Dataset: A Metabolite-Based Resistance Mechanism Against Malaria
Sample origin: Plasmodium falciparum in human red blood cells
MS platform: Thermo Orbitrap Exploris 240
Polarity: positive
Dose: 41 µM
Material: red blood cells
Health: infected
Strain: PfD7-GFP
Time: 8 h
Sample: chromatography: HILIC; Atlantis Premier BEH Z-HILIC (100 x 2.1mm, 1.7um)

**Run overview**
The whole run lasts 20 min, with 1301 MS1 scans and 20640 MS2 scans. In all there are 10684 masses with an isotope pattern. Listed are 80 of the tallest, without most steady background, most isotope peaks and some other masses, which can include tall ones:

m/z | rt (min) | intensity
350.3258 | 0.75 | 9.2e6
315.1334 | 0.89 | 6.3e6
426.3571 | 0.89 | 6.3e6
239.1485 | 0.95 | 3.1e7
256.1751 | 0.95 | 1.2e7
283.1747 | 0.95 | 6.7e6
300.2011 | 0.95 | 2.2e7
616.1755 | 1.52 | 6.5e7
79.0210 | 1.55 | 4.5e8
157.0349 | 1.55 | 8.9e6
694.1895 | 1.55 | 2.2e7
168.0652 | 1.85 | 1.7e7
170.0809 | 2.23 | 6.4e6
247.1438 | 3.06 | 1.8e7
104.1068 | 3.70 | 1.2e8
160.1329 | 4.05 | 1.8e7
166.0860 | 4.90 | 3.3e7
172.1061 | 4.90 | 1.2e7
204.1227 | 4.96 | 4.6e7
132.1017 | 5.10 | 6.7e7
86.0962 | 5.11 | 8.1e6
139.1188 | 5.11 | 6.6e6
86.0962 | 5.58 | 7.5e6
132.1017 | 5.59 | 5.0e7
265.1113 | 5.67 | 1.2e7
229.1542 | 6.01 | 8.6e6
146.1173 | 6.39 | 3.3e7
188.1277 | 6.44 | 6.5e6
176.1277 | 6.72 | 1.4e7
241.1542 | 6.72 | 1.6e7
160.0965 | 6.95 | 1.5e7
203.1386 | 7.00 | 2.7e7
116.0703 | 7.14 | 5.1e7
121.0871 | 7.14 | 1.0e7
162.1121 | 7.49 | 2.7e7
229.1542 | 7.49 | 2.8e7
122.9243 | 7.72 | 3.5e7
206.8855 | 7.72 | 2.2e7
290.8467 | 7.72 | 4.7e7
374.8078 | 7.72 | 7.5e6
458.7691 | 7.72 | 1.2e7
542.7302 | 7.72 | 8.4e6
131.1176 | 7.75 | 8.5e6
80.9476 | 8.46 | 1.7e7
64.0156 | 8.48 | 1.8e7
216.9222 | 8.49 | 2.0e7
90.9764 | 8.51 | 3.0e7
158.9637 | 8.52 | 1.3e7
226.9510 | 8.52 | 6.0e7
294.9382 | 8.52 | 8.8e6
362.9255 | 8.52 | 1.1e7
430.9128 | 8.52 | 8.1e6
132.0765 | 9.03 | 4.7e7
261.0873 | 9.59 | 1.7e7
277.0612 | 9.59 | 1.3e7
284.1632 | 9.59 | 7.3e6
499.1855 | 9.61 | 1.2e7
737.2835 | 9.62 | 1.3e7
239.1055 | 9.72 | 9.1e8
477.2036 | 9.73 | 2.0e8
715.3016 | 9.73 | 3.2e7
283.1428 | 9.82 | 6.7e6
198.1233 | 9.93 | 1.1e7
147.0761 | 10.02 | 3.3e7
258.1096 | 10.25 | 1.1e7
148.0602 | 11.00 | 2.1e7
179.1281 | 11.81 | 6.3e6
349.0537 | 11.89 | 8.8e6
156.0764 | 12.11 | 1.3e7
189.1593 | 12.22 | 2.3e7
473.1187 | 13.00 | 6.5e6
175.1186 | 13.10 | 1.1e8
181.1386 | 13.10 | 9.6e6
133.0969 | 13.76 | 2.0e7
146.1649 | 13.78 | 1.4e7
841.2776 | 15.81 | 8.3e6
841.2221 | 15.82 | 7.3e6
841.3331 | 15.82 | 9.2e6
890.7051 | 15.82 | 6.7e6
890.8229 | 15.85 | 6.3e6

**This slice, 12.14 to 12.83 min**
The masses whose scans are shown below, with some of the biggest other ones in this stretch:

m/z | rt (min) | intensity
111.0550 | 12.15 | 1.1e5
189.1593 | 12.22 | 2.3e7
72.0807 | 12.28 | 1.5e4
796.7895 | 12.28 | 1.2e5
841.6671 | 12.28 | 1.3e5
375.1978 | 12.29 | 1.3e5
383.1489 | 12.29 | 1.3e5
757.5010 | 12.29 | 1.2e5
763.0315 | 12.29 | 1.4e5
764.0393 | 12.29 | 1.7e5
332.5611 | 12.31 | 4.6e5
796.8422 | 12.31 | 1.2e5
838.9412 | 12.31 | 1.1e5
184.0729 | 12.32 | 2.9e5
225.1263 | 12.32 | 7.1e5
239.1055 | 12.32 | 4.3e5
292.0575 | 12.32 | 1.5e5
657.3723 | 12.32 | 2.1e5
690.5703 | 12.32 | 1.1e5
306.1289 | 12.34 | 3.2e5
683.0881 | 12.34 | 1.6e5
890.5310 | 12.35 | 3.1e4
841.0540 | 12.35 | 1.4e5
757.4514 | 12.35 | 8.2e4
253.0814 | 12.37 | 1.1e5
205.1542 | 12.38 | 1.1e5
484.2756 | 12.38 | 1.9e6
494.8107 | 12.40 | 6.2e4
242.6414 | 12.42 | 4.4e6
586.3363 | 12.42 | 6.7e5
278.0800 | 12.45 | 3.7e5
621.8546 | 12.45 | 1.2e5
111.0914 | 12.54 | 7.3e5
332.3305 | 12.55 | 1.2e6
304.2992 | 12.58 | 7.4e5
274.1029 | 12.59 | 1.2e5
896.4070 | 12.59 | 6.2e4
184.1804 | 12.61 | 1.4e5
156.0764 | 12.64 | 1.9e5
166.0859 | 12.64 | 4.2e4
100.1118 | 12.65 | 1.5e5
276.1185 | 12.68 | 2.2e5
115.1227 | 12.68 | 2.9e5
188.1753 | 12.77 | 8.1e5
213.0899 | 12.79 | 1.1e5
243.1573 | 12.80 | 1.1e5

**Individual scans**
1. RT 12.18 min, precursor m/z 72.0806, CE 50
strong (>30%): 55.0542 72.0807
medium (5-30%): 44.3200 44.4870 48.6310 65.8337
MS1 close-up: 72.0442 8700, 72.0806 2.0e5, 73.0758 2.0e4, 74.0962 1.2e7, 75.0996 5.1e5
Composition C4H10N+; not identified further. This scan alone may not settle the call.
Peak assignments:
- 72.0807 C4H10N+ precursor
- 55.0542 C4H7+ (NH3 lost)

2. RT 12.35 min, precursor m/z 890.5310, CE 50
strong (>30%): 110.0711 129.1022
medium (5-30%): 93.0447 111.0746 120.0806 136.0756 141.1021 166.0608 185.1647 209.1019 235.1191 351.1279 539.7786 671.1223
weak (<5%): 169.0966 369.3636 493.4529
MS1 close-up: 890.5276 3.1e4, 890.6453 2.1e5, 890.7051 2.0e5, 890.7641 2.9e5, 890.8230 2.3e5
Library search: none. No formula scored well. By mass alone: 141.1021 C7H13N2O+, 136.0756 C8H10NO+, 129.1022 C6H13N2O+, 120.0806 C8H10N+, 110.0711 C5H8N3+, 93.0447 C5H5N2+. The spectrum may be mixed.

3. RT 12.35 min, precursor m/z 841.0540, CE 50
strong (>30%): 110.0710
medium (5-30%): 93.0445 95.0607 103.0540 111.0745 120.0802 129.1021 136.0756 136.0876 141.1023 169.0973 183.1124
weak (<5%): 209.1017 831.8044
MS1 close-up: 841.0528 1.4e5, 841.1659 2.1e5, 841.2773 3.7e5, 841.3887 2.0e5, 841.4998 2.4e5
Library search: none. No formula scored well. By mass alone: 169.0973 C8H13N2O2+, 141.1023 C7H13N2O+, 136.0756 C8H10NO+, 129.1021 C6H13N2O+, 120.0802 C8H10N+, 110.0710 C5H8N3+, 103.0540 C8H7+, 95.0607 C5H7N2+, 93.0445 C5H5N2+. The spectrum may be mixed.

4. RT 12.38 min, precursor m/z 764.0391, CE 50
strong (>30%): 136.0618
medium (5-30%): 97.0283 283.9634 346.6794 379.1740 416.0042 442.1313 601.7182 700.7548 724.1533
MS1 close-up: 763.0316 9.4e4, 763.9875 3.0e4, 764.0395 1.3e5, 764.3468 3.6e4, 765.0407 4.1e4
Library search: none. No formula scored well. By mass alone: 136.0618 C5H6N5+, 97.0283 C5H5O2+.

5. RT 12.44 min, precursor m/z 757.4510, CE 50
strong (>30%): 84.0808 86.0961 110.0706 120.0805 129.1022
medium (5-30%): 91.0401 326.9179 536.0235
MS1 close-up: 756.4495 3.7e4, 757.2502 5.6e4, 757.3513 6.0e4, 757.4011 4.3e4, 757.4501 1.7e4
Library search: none. No formula scored well. By mass alone: 129.1022 C6H13N2O+, 120.0805 C8H10N+, 86.0961 C5H12N+, 84.0808 C5H10N+. The spectrum may be mixed.

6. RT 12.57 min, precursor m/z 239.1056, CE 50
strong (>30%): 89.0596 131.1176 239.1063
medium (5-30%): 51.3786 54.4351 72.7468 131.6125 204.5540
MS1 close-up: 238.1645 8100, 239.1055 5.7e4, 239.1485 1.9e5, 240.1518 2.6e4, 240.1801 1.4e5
Tentative composition C8H19N2O4S+. The spectrum may be mixed.
Peak assignments:
- 239.1063 C8H19N2O4S+ precursor
- 131.1176 C6H15N2O+
- 89.0596 C4H9O2+

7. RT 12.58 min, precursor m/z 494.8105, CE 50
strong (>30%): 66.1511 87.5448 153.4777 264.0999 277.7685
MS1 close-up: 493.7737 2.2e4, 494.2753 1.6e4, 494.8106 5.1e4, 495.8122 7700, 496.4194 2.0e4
Reads as inorganic or metal-containing ion. This scan alone may not settle the call.

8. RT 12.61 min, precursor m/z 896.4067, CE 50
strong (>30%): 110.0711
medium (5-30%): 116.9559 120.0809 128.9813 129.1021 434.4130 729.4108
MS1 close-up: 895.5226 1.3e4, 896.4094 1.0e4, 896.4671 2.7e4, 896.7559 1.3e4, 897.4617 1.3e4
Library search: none. No formula scored well. By mass alone: 129.1021 C6H13N2O+, 120.0809 C8H10N+, 110.0711 C5H8N3+. The spectrum may be mixed.

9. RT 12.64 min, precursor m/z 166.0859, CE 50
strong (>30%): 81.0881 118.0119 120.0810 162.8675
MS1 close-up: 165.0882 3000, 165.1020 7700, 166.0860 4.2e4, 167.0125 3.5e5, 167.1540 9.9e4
C9H12NO2+; most likely C9H11NO2 as [M+H]+. No structure assigned. Much of the strong signal is not assigned to this ion.

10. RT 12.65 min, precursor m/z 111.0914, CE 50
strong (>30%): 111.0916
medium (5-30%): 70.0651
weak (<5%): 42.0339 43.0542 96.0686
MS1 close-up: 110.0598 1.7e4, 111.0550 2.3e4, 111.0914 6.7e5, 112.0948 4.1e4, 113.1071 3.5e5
Composition C6H11N2+; not identified further.
Peak assignments:
- 111.0916 C6H11N2+ precursor
- 70.0651 C4H8N+ (C2H3N lost)
- 43.0542 C3H7+ (C3H4N2 lost)
- 42.0339 C2H4N+ (C4H7N lost)

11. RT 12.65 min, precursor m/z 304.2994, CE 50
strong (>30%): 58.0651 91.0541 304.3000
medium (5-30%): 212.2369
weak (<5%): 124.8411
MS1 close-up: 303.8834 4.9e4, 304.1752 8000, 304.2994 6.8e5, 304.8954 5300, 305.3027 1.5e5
Benzododecinium, CCCCCCCCCCCC[N+](C)(C)Cc1ccccc1 or a close isomer (C21H38N, [M]+). Likely class: Benzene and substituted derivatives.
Peak assignments:
- 304.3000 C21H38N+ precursor
- 212.2369 C14H30N+ (C7H8 lost)
- 91.0541 C7H7+
- 58.0651 C3H8N+

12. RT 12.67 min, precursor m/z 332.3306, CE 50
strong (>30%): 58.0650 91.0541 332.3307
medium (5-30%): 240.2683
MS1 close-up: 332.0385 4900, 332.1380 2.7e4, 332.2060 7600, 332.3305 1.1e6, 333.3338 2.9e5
Benzyl-dimethyl-tetradecylammonium, CCCCCCCCCCCCCC[N+](C)(C)Cc1ccccc1 or a close isomer (C23H42N, [M]+). Likely class: Benzene and substituted derivatives.
Peak assignments:
- 332.3307 C23H42N+ precursor
- 240.2683 C16H34N+ (C7H8 lost)
- 91.0541 C7H7+
- 58.0650 C3H8N+

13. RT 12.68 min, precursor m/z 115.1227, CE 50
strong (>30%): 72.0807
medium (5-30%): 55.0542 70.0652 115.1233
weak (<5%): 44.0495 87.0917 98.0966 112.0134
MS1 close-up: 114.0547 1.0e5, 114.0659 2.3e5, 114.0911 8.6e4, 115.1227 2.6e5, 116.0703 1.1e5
C6H15N2+; most likely C6H14N2 as [M+H]+. No structure assigned.
Peak assignments:
- 115.1233 C6H15N2+ precursor
- 72.0807 C4H10N+ (C2H5N lost)
- 70.0652 C4H8N+ (C2H7N lost)
- 55.0542 C4H7+ (C2H8N2 lost)
Structure candidates for C6H14N2 [M+H]+, most likely first:
- 2,4,5-trimethylimidazolidine, CC1NC(C)C(C)N1 (0.05)
- 2-methyl-1,3-diazepane, CC1NCCCCN1 (0.04)
- N'-ethenylbutane-1,4-diamine, C=CNCCCCN (0.04)
- 2-(aziridin-1-yl)-2-methylpropan-1-amine, CC(C)(CN)N1CC1 (0.03)
- not listed (0.84)

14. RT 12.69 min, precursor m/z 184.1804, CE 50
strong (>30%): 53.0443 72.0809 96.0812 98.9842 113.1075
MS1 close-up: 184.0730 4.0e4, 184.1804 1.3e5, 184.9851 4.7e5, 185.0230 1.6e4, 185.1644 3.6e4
Composition C10H22N3+; not identified further.
Peak assignments:
- 113.1075 C6H13N2+ (C4H9N lost)
- 96.0812 C6H10N+ (C4H12N2 lost)
- 72.0809 C4H10N+
Structure candidates for C10H21N3 [M+H]+, most likely first:
- N'-(3,4,5,6-tetrahydro-2H-azepin-7-yl)butane-1,4-diamine, NCCCCNC1=NCCCCC1 (0.06)
- CN(C)CCN(C)C1C=CNCC1 (in silico) (0.04)
- not listed (0.90)

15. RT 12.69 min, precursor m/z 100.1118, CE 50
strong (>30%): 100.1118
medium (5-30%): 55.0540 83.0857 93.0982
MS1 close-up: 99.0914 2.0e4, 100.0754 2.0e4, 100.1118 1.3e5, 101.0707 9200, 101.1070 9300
Composition C6H14N+; not identified further.
Peak assignments:
- 100.1118 C6H14N+ precursor
- 83.0857 C6H11+ (NH3 lost)
- 55.0540 C4H7+ (C2H7N lost)

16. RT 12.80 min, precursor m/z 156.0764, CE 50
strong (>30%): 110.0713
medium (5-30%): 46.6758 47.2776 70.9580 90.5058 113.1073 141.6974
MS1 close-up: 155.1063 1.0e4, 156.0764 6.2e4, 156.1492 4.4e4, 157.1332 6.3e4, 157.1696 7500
C6H10N3O2+; most likely C6H9N3O2 as [M+H]+. No structure assigned. Much of the strong signal is not assigned to this ion.

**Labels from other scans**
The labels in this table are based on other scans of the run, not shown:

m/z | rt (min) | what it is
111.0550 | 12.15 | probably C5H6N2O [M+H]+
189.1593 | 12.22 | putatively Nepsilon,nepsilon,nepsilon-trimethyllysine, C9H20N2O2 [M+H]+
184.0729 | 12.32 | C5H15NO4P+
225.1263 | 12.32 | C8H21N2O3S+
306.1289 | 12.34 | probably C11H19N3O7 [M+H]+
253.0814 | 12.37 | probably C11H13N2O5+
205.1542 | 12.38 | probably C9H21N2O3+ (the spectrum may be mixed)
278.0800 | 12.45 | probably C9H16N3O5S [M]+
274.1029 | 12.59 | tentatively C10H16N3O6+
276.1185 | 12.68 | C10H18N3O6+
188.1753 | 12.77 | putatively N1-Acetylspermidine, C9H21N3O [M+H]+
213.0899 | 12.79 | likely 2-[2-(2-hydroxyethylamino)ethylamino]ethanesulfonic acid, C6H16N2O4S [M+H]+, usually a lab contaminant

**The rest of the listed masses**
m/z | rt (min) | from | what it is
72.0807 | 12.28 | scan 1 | probably C4H10N+
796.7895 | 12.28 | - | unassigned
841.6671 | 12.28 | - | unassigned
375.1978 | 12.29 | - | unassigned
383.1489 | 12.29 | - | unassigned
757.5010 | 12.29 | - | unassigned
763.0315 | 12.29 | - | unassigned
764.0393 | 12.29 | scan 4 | unassigned
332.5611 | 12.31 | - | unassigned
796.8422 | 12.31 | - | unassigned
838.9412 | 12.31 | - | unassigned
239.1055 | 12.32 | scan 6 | tentatively C8H19N2O4S+ (the spectrum may be mixed)
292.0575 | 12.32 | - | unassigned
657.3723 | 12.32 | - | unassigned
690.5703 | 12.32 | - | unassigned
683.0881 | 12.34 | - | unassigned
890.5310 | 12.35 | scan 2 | unassigned
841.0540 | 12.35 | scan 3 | unassigned
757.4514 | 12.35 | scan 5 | unassigned
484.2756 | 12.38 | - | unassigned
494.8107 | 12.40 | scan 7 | probably an inorganic or metal-containing ion
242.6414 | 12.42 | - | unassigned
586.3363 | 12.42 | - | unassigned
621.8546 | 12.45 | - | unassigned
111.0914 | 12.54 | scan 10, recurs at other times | C6H11N2+ (perhaps background, or a peak's tail)
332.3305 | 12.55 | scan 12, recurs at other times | Benzyl-dimethyl-tetradecylammonium or an isomer, C23H42N [M]+, usually a lab contaminant (perhaps background, or a peak's tail)
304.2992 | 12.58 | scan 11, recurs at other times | Benzododecinium or an isomer, C21H38N [M]+, usually a lab contaminant (perhaps background, or a peak's tail)
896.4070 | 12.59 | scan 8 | unassigned
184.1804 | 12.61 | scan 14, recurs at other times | C10H22N3+ (perhaps background, or a peak's tail)
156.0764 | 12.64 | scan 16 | probably C6H9N3O2 [M+H]+ (the spectrum may be mixed)
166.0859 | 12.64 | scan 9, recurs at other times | probably C9H11NO2 [M+H]+ (the spectrum may be mixed) (perhaps background, or a peak's tail)
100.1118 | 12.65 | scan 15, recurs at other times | C6H14N+ (perhaps background, or a peak's tail)
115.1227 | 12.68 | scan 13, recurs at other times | probably C6H14N2 [M+H]+ (perhaps background, or a peak's tail)
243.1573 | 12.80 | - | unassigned